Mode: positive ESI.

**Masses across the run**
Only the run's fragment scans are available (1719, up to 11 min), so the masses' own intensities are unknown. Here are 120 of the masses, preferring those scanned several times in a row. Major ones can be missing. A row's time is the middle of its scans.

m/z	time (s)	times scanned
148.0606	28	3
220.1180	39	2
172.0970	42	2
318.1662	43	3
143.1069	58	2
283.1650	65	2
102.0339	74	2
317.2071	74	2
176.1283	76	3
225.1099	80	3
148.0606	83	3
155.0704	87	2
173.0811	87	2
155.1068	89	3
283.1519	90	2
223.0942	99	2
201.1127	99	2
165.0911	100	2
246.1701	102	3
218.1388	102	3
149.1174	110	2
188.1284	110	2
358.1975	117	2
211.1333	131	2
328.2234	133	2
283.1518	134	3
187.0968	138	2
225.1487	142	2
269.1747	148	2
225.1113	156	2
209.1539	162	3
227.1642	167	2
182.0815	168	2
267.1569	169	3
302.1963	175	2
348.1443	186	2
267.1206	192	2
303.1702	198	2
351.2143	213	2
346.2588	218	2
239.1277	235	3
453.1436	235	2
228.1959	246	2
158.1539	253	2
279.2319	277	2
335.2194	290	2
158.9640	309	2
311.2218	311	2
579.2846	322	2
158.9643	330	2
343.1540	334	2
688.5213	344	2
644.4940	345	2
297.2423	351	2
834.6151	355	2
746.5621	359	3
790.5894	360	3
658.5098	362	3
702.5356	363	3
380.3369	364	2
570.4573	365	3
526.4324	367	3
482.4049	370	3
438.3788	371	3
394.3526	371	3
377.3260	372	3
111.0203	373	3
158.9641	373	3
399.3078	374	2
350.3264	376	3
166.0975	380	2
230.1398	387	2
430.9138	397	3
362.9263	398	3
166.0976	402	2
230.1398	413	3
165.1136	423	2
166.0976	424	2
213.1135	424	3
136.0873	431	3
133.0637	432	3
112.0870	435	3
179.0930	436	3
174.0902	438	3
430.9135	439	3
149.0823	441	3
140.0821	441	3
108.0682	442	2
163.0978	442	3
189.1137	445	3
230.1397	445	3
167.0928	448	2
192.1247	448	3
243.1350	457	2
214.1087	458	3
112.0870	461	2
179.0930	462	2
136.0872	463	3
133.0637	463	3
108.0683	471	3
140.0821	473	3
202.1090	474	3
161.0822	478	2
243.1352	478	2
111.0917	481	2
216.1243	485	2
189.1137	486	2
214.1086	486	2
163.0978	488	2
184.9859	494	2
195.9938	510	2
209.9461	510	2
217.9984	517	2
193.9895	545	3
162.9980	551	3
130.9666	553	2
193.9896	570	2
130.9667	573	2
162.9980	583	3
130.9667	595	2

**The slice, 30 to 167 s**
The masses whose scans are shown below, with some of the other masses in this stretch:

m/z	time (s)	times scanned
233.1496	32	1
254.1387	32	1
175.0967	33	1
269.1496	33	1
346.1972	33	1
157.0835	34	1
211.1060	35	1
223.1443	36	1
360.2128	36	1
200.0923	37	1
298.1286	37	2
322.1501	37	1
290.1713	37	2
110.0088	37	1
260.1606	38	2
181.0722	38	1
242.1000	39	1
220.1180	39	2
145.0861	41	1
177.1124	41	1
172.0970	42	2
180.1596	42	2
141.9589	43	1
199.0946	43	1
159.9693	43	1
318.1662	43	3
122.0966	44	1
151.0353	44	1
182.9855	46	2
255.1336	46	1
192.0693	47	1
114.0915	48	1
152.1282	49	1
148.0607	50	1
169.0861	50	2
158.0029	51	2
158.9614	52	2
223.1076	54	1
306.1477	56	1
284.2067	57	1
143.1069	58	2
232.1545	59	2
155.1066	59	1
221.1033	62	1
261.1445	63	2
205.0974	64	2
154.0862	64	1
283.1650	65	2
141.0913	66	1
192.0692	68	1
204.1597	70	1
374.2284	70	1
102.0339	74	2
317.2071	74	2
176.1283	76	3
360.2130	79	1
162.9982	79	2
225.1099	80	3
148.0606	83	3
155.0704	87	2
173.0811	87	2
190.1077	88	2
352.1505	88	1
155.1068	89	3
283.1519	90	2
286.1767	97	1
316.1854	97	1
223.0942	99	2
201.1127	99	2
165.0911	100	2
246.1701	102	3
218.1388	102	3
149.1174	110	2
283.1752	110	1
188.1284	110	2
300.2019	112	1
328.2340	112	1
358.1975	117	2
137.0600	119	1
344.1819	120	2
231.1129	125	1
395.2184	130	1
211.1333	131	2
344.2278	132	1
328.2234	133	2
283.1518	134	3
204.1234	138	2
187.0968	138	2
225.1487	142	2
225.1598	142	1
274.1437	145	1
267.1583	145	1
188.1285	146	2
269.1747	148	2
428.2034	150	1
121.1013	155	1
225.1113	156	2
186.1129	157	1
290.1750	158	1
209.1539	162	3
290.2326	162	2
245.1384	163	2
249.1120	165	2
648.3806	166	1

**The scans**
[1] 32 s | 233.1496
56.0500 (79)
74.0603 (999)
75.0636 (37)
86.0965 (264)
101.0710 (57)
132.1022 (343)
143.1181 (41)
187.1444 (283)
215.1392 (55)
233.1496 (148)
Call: C10H21N2O4+; most likely C10H20N2O4 as [M+H]+. No structure assigned. (p = 0.98). Likely class: Carboxylic acids and derivatives.
Peak assignments:
233.1496 C10H21N2O4+ (precursor)
215.1392 C10H19N2O3+
187.1444 C9H19N2O2+
143.1181 C7H15N2O+
132.1022 C6H14NO2+
101.0710 C4H9N2O+
86.0965 C5H12N+
74.0603 C3H8NO+
56.0500 C3H6N+

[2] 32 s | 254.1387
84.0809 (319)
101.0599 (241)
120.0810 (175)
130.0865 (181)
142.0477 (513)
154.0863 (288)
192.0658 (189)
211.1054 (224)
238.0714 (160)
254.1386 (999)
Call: Ion formula probably C13H20NO4+. (p = 0.61).
Candidates for C13H19NO4 [M+H]+, with the chance of each:
9-Angeloylretronecine N-oxide, CC=C(C)C(=O)OCC1=CC[N+]2([O-])CCC(O)C12 0.31
CC(C)=CC(=O)OC1CC[N+]2([O-])CC=C(CO)C12 0.03
not listed 0.66
Peak assignments:
254.1386 C13H20NO4+ (precursor)
192.0658 C10H10NO3+
154.0863 C8H12NO2+
130.0865 C6H12NO2+
120.0810 C8H10N+
101.0599 C5H9O2+
84.0809 C5H10N+

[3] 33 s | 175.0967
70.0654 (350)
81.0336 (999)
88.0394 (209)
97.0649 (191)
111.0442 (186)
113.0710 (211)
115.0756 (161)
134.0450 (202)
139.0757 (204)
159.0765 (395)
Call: Precursor loses 2 H2O to 139.0757, C2H4O2 to 115.0756. Fragments with one fitting formula: 159.0765 C6H11N2O3+, 115.0756 C6H11O2+, 113.0710 C5H9N2O+, 97.0649 C6H9O+, 70.0654 C4H8N+.

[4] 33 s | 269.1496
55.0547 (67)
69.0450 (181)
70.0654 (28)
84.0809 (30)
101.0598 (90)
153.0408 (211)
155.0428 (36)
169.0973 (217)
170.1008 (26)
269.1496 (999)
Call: Ion formula probably C13H21N2O4+. (p = 0.69).
Candidates for C13H21N2O4 [M]+, with the chance of each:
O=C(O)CCCCn1cc[n+](CCCCC(=O)O)c1 (in silico) 0.17
not listed 0.83
Peak assignments:
269.1496 C13H21N2O4+ (precursor)
169.0973 C8H13N2O2+
101.0598 C5H9O2+
84.0809 C5H10N+
70.0654 C4H8N+
69.0450 C3H5N2+
55.0547 C4H7+

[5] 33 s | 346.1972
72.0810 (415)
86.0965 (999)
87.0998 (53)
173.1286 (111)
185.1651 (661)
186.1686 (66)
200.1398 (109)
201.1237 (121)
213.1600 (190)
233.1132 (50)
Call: C15H28N3O6+; most likely C15H27N3O6 as [M+H]+. No structure assigned. (p = 0.96). Likely class: Polypeptides.
Candidates for C15H27N3O6 [M+H]+, with the chance of each:
Val-Leu-Asp, CC(C)CC(NC(=O)C(N)C(C)C)C(=O)NC(CC(=O)O)C(=O)O 0.11
Val-Ile-Asp, CCC(C)C(NC(=O)C(N)C(C)C)C(=O)NC(CC(=O)O)C(=O)O 0.05
Leu-Val-Asp, CC(C)CC(N)C(=O)NC(C(=O)NC(CC(=O)O)C(=O)O)C(C)C 0.03
not listed 0.81
Peak assignments:
233.1132 C9H17N2O5+
213.1600 C11H21N2O2+
201.1237 C9H17N2O3+
200.1398 C9H18N3O2+
185.1651 C10H21N2O+
173.1286 C8H17N2O2+
86.0965 C5H12N+
72.0810 C4H10N+

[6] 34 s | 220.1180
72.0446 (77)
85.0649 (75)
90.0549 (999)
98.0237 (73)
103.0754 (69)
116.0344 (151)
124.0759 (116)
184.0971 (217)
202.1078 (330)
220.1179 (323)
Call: [M+H]+, C9H17NO5, CC(C)(CO)C(O)C(=O)NCCC(=O)O, pantothenic acid [level 2].
Peak assignments:
220.1179 C9H18NO5+ (precursor)
202.1078 C9H16NO4+
184.0971 C9H14NO3+
124.0759 C7H10NO+
116.0344 C4H6NO3+ (*C(=O)NCCC(=O)O)
103.0754 C5H11O2+ (*C(O)C(C)(C)CO)
98.0237 C4H4NO2+
90.0549 C3H8NO2+
85.0649 C5H9O+
72.0446 C3H6NO+

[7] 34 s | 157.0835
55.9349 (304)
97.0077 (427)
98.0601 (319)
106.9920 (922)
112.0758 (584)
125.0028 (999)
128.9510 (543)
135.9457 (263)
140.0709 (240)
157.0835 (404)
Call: Fragments with one fitting formula: 112.0758 C6H10NO+, 98.0601 C5H8NO+.

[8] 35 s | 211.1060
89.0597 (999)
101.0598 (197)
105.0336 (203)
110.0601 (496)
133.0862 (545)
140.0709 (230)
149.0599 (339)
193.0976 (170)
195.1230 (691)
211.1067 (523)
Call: Ion formula probably C8H16N2NaO3+. May be an in-source fragment. (p = 0.75).
Peak assignments:
211.1067 C8H16N2NaO3+ (precursor)
140.0709 C7H10NO2+
133.0862 C6H13O3+
110.0601 C6H8NO+
105.0336 C7H5O+
101.0598 C5H9O2+
89.0597 C4H9O2+

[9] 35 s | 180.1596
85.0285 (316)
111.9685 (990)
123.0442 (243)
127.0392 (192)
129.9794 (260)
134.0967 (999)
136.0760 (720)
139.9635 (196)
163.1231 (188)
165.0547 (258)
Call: Ion formula probably C8H22NO3+. Another ion of the same compound would help confirm this. Some main peaks are unassigned, so the spectrum may be mixed.

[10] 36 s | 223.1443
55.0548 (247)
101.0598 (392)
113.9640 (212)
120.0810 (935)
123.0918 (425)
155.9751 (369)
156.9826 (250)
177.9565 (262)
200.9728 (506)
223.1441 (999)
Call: Ion formula probably C12H19N2O2+. (p = 0.87).
Peak assignments:
223.1441 C12H19N2O2+ (precursor)
123.0918 C7H11N2+
120.0810 C8H10N+
101.0598 C5H9O2+
55.0548 C4H7+

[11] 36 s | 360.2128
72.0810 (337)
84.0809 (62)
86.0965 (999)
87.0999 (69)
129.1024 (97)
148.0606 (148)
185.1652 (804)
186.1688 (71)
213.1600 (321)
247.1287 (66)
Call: C16H30N3O6+; most likely C16H29N3O6 as [M+H]+. No structure assigned. (p = 0.97). Likely class: Polypeptides.
Candidates for C16H29N3O6 [M+H]+, with the chance of each:
Leu-Val-Glu, CC(C)CC(N)C(=O)NC(C(=O)NC(CCC(=O)O)C(=O)O)C(C)C 0.18
Ile-Val-Glu, CCC(C)C(N)C(=O)NC(C(=O)NC(CCC(=O)O)C(=O)O)C(C)C 0.09
Val-Leu-Glu, CC(C)CC(NC(=O)C(N)C(C)C)C(=O)NC(CCC(=O)O)C(=O)O 0.04
not listed 0.69
Peak assignments:
247.1287 C10H19N2O5+
213.1600 C11H21N2O2+
185.1652 C10H21N2O+
148.0606 C5H10NO4+
129.1024 C6H13N2O+
86.0965 C5H12N+
84.0809 C5H10N+
72.0810 C4H10N+

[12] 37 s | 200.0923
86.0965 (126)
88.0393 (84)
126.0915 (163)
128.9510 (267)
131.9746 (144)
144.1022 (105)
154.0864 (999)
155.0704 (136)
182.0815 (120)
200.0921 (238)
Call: Ion formula probably C9H14NO4+. (p = 0.88).
Peak assignments:
200.0921 C9H14NO4+ (precursor)
182.0815 C9H12NO3+
155.0704 C8H11O3+
154.0864 C8H12NO2+
144.1022 C7H14NO2+
126.0915 C7H12NO+
88.0393 C3H6NO2+
86.0965 C5H12N+

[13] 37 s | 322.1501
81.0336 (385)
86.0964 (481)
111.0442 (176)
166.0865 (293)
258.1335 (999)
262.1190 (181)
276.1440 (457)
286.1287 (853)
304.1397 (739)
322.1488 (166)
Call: C13H24NO8+; most likely C13H23NO8 as [M+H]+. No structure assigned. (p = 0.96). Likely class: Carboxylic acids and derivatives.
Peak assignments:
322.1488 C13H24NO8+ (precursor)
304.1397 C13H22NO7+
286.1287 C13H20NO6+
276.1440 C12H22NO6+
258.1335 C12H20NO5+
166.0865 C9H12NO2+
111.0442 C6H7O2+
86.0964 C5H12N+
81.0336 C5H5O+

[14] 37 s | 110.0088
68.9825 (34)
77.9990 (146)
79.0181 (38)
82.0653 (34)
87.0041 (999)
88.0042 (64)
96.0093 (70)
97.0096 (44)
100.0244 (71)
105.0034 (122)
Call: Likely magnesium adduct ion: MgC3H4NO2+. (p = 0.94)

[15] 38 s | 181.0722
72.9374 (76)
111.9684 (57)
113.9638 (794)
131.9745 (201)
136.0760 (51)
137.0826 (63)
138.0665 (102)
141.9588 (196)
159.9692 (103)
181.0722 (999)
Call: Ion formula C7H9N4O2+; adduct and structure open. Some main peaks are unassigned, so the spectrum may be mixed.

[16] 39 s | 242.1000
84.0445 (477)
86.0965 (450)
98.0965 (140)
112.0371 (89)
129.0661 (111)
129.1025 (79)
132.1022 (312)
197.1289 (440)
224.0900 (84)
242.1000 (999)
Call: Appears at about the same time as scan 6, and together they fit one molecule, C9H17NO5, as [M+H]+ there and [M+Na]+ here. Tentatively pantothenic acid, CC(C)(CO)C(O)C(=O)NCCC(=O)O (C9H17NO5, [M+Na]+). (p = 0.57).
Candidates for C9H17NO5 [M+Na]+, with the chance of each:
pantothenic acid, CC(C)(CO)C(O)C(=O)NCCC(=O)O 0.57
not listed 0.43
Peak assignments:
242.1000 C9H17NNaO5+ (precursor)
224.0900 C9H15NNaO4+
132.1022 C6H14NO2+
112.0371 C3H7NNaO2+
98.0965 C6H12N+
86.0965 C5H12N+
84.0445 C4H6NO+

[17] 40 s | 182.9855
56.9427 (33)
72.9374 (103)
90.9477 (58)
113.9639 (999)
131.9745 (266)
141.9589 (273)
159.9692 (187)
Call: Likely inorganic or metal-containing ion. (p = 0.80)

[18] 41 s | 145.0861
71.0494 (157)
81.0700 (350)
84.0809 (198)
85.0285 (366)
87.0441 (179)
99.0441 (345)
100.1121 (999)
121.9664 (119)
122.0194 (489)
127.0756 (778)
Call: Precursor loses H2O to 127.0756, C2H6O to 99.0441, CH2O2 + H2O to 81.0700. Fragments with one fitting formula: 127.0756 C7H11O2+, 99.0441 C5H7O2+, 87.0441 C4H7O2+, 85.0285 C4H5O2+, 84.0809 C5H10N+, 81.0700 C6H9+, 71.0494 C4H7O+.

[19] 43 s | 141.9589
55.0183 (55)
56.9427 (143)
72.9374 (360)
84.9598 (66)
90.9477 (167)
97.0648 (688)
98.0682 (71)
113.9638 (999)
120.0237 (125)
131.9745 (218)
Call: Likely iron adduct ion: FeC3H4NO2+. (p = 0.97)

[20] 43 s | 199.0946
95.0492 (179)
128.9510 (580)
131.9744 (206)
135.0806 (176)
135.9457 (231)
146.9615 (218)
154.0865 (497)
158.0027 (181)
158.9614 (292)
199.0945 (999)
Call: Fragments with one fitting formula: 154.0865 C8H12NO2+, 95.0492 C6H7O+.

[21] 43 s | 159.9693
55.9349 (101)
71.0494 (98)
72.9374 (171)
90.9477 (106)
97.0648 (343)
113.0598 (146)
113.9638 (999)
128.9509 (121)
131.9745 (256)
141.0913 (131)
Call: Likely inorganic or metal-containing ion. (p = 0.80)

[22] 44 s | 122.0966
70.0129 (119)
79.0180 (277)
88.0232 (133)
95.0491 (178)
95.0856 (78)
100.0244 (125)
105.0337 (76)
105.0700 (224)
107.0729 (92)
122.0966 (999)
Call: Ion formula C8H12N+; adduct and structure open. A better scan would help confirm this.

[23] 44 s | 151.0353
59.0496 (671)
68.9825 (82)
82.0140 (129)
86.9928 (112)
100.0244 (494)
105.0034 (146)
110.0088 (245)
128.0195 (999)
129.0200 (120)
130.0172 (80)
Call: Likely magnesium adduct ion: MgC5H7N2O2+. A better scan would help confirm this. (p = 0.77)

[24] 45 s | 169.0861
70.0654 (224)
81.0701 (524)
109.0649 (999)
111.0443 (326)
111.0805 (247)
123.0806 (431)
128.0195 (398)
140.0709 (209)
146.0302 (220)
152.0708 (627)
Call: Precursor loses CH2O2 to 123.0806, C2H4O2 to 109.0649. Fragments with one fitting formula: 140.0709 C7H10NO2+, 123.0806 C8H11O+, 111.0805 C7H11O+, 111.0443 C6H7O2+, 109.0649 C7H9O+, 81.0701 C6H9+.

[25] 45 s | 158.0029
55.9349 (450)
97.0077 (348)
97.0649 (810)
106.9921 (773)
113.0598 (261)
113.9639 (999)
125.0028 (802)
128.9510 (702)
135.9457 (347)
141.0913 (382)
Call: Likely iron adduct ion: FeC5H10O2+. (p = 0.97)

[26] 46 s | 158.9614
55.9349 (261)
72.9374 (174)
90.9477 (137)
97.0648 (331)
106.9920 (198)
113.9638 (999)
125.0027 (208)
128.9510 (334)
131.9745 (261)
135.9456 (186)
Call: Likely salt cluster ion. (p = 0.80)

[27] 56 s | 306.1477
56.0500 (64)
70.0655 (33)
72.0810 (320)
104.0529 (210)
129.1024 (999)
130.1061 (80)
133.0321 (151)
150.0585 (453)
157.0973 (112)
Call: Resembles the [M+H]+ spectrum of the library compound (CSCCC(NC(=O)C(N)C(C)C)C(=O)O, m/z 249.1267); the precursor differs by +C2H3NO. Ion C12H24N3O4S+, neutral C12H23N3O4S. The scaffold is a hypothesis.
Peak assignments:
150.0585 C5H12NO2S+
133.0321 C5H9O2S+
129.1024 C6H13N2O+
104.0529 C4H10NS+
72.0810 C4H10N+
70.0655 C4H8N+
56.0500 C3H6N+

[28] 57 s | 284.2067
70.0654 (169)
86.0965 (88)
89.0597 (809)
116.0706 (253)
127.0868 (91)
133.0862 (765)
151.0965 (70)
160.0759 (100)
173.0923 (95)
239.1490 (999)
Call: Ion formula C12H30NO6+; adduct and structure open. (p = 0.98). Likely class: Organooxygen compounds.
Peak assignments:
239.1490 C10H23O6+
151.0965 C6H15O4+
133.0862 C6H13O3+
89.0597 C4H9O2+

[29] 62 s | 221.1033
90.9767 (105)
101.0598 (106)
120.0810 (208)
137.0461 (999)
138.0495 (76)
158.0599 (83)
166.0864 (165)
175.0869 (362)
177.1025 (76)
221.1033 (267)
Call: C10H13N4O2+; most likely C10H12N4O2 as [M+H]+. No structure assigned. (p = 0.94).
Peak assignments:
221.1033 C10H13N4O2+ (precursor)
166.0864 C9H12NO2+
137.0461 C5H5N4O+
120.0810 C8H10N+
101.0598 C5H9O2+

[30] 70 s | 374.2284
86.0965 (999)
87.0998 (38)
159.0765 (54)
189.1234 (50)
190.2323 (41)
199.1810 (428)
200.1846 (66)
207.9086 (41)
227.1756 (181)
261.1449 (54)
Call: C17H32N3O6+; most likely C17H31N3O6 as [M+H]+. No structure assigned. (p = 0.96).
Candidates for C17H31N3O6 [M+H]+, with the chance of each:
Ile-Ile-Glu, CCC(C)C(N)C(=O)NC(C(=O)NC(CCC(=O)O)C(=O)O)C(C)CC 0.06
Leu-Leu-Glu, CC(C)CC(N)C(=O)NC(CC(C)C)C(=O)NC(CCC(=O)O)C(=O)O 0.06
Ile-Leu-Glu, CCC(C)C(N)C(=O)NC(CC(C)C)C(=O)NC(CCC(=O)O)C(=O)O 0.05
not listed 0.83
Peak assignments:
261.1449 C11H21N2O5+
227.1756 C12H23N2O2+
199.1810 C11H23N2O+
189.1234 C8H17N2O3+
159.0765 C6H11N2O3+
86.0965 C5H12N+

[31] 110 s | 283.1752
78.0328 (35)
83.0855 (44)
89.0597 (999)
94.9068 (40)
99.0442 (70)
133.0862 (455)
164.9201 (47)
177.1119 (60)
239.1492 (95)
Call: Ion formula C12H27O7+; adduct and structure open. (p = 1.00). Likely class: Organooxygen compounds.
Peak assignments:
239.1492 C10H23O6+
177.1119 C8H17O4+
133.0862 C6H13O3+
99.0442 C5H7O2+
89.0597 C4H9O2+
83.0855 C6H11+

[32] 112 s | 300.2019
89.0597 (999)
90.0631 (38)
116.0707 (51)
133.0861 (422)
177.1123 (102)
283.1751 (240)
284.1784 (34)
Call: Best structure, with high confidence: Hexaethylene glycol, OCCOCCOCCOCCOCCOCCO (C12H26O7, [M+NH4]+). (p = 0.94). Likely class: Organooxygen compounds.
Candidates for C12H26O7 [M+NH4]+, with the chance of each:
Hexaethylene glycol, OCCOCCOCCOCCOCCOCCO 0.94
not listed 0.06
Peak assignments:
283.1751 C12H27O7+
133.0861 C6H13O3+ (*CCOCCOCCO)
89.0597 C4H9O2+ (*CCOCCO)

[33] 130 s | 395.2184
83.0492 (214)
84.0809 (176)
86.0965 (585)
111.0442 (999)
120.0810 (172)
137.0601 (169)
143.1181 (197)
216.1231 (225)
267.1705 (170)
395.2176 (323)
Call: C20H31N2O6+; most likely C20H30N2O6 as [M+H]+. No structure assigned. (p = 0.90).
Peak assignments:
395.2176 C20H31N2O6+ (precursor)
267.1705 C14H23N2O3+
216.1231 C10H18NO4+
143.1181 C7H15N2O+
137.0601 C8H9O2+
120.0810 C8H10N+
111.0442 C6H7O2+
86.0965 C5H12N+
84.0809 C5H10N+
83.0492 C5H7O+

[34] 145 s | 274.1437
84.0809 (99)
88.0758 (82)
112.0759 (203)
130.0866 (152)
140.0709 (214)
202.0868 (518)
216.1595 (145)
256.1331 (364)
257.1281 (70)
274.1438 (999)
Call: Ion formula C16H20NO3+; adduct and structure open. (p = 0.99).
Candidates, with the chance of each:
Edulinine, COc1c(CC(O)C(C)(C)O)c(=O)n(C)c2ccccc12 as [M+H-H2O]+ 0.07
Orijanone, COc1c(CC(=O)C(C)C)c(=O)n(C)c2ccccc12 as [M+H]+ 0.05
COc1c2c(nc3c(C)cccc13)OC(C(C)(C)O)C2 as [M+H]+ (in silico) 0.03
not listed 0.85
Peak assignments:
274.1438 C16H20NO3+ (precursor)
256.1331 C16H18NO2+
202.0868 C12H12NO2+
140.0709 C7H10NO2+
130.0866 C6H12NO2+
112.0759 C6H10NO+
88.0758 C4H10NO+
84.0809 C5H10N+

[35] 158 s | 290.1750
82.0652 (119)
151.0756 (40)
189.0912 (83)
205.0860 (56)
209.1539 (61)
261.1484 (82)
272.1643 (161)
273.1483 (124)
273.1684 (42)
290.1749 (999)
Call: Level 3: C17H23NO3 | [M+H]+ | COc1cc2c(cc1OC)C(=O)C(CC1CCNCC1)C2 or isomer.
Peak assignments:
290.1749 C17H24NO3+ (precursor)
273.1483 C17H21O3+
272.1643 C17H22NO2+
261.1484 C16H21O3+
205.0860 C12H13O3+
189.0912 C12H13O2+
151.0756 C9H11O2+
82.0652 C5H8N+

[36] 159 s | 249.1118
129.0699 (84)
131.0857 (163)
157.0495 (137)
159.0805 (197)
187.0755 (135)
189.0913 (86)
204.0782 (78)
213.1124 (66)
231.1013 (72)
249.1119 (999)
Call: Ion formula C14H17O4+; adduct and structure open. (p = 0.97).
Peak assignments:
249.1119 C14H17O4+ (precursor)
231.1013 C14H15O3+
204.0782 C12H12O3+•
189.0913 C12H13O2+
187.0755 C12H11O2+
159.0805 C11H11O+
157.0495 C7H9O4+
131.0857 C10H11+
129.0699 C10H9+

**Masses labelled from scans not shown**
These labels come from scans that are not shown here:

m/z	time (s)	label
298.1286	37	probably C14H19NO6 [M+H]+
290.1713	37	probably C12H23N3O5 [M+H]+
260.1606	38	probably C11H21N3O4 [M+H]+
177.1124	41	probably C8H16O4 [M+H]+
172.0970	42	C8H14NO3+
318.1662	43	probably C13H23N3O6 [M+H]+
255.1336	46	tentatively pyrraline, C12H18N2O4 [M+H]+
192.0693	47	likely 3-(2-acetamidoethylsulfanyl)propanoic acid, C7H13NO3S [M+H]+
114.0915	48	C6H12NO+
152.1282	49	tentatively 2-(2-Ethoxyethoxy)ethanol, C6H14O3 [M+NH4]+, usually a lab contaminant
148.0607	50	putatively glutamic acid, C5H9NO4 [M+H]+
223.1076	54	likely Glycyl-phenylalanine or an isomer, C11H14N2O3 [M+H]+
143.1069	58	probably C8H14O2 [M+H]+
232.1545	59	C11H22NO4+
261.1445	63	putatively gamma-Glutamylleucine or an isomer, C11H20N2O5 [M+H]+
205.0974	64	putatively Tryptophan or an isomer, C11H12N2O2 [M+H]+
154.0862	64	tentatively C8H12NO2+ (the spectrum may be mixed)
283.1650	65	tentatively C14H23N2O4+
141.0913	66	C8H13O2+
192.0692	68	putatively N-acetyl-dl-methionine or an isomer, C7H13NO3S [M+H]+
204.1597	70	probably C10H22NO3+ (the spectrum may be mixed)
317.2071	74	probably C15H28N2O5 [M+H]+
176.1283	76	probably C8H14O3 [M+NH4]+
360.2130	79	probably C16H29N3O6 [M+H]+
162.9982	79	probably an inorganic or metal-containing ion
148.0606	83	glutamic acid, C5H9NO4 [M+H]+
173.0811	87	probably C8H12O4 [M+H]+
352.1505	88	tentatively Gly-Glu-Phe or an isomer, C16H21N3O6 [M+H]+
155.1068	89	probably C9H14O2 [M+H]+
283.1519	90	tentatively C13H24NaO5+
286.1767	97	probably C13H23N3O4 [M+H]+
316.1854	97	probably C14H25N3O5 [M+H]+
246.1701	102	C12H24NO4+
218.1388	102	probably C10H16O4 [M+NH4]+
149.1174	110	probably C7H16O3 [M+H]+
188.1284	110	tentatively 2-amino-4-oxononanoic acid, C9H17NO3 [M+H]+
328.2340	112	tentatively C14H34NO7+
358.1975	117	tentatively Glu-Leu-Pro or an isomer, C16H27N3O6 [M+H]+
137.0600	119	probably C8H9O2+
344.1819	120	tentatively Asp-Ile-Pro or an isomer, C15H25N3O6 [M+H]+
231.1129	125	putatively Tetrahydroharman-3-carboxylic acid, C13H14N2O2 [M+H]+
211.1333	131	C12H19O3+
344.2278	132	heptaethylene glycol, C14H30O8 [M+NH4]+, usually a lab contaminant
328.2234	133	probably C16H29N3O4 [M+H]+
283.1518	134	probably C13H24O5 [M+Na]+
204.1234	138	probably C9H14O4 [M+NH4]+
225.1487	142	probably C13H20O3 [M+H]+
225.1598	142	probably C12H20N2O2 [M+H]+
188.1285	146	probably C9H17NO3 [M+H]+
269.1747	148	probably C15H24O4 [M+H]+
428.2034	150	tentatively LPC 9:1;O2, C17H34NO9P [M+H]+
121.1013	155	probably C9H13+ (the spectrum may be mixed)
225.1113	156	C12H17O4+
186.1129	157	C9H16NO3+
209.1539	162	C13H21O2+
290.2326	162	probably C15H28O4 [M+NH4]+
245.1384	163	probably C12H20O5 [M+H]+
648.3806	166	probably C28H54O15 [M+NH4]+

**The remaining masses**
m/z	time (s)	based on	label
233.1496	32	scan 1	probably C10H20N2O4 [M+H]+
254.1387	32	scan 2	tentatively C13H20NO4+
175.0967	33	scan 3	unknown
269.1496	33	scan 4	tentatively C13H21N2O4+
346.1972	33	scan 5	probably C15H27N3O6 [M+H]+
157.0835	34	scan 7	unknown
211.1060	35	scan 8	tentatively C8H16N2NaO3+
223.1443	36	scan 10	tentatively C12H19N2O2+
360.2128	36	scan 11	probably C16H29N3O6 [M+H]+
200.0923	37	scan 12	tentatively C9H14NO4+
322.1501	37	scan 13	probably C13H23NO8 [M+H]+
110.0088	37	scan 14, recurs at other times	probably a magnesium adduct ion (perhaps background, or a peak's tail)
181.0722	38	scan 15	probably C7H9N4O2+ (the spectrum may be mixed)
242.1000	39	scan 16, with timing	probably [M+Na]+ of the molecule that gives 220.1180 (putatively pantothenic acid)
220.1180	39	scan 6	putatively pantothenic acid, C9H17NO5 [M+H]+
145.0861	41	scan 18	unknown
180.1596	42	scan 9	tentatively C8H22NO3+ (the spectrum may be mixed)
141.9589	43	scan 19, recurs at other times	probably an iron adduct ion (perhaps background, or a peak's tail)
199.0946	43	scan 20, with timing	probably [M+Na]+ of the molecule that gives 177.1124 (C8H16O4)
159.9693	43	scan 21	probably an inorganic or metal-containing ion
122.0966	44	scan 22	probably C8H12N+
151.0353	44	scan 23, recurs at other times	probably a magnesium adduct ion (perhaps background, or a peak's tail)
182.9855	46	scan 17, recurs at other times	probably an inorganic or metal-containing ion (perhaps background, or a peak's tail)
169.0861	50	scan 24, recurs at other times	unknown (perhaps background, or a peak's tail)
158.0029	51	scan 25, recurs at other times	probably an iron adduct ion (perhaps background, or a peak's tail)
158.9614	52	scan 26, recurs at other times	probably a salt cluster ion (perhaps background, or a peak's tail)
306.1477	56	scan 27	probably C12H23N3O4S [M+H]+
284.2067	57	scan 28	C12H30NO6+
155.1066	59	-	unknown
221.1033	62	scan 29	probably C10H12N4O2 [M+H]+
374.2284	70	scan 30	probably C17H31N3O6 [M+H]+
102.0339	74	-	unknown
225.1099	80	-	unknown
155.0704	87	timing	probably [M+H-H2O]+ of the molecule that gives 173.0811 (C8H12O4)
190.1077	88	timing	probably [M+NH4]+ of the molecule that gives 173.0811 (C8H12O4)
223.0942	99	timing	probably [M+Na]+ of the molecule that gives 218.1388 (C10H16O4)
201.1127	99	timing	probably [M+H]+ of the molecule that gives 218.1388 (C10H16O4)
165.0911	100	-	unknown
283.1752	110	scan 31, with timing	probably [M+H]+ of the molecule that gives 300.2019 (Hexaethylene glycol), usually a lab contaminant
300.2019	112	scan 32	Hexaethylene glycol, C12H26O7 [M+NH4]+, usually a lab contaminant
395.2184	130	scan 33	probably C20H30N2O6 [M+H]+
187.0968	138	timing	probably [M+H]+ of the molecule that gives 204.1234 (C9H14O4)
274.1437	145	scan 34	C16H20NO3+
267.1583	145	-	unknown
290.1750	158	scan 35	tentatively COc1cc2c(cc1OC)C(=O)C(CC1CCNCC1)C2 or an isomer, C17H23NO3 [M+H]+
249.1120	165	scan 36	C14H17O4+

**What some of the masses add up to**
- At 39 s, 2 masses probably come from one molecule, putatively pantothenic acid (C9H17NO5): 220.1180 [M+H]+ and 242.1000 [M+Na]+.
- At 41 s, 2 masses probably come from one molecule, C8H16O4: 177.1124 [M+H]+ and 199.0946 [M+Na]+.
- At 87 s, 3 masses probably come from one molecule, C8H12O4: 173.0811 [M+H]+, 190.1077 [M+NH4]+ and 155.0704 [M+H-H2O]+.
- At 102 s, 3 masses probably come from one molecule, C10H16O4: 218.1388 [M+NH4]+, 201.1127 [M+H]+ and 223.0942 [M+Na]+.
- At 112 s, 2 masses probably come from one molecule, Hexaethylene glycol (C12H26O7), usually a lab contaminant: 300.2019 [M+NH4]+ and 283.1752 [M+H]+.
- At 138 s, 2 masses probably come from one molecule, C9H14O4: 204.1234 [M+NH4]+ and 187.0968 [M+H]+.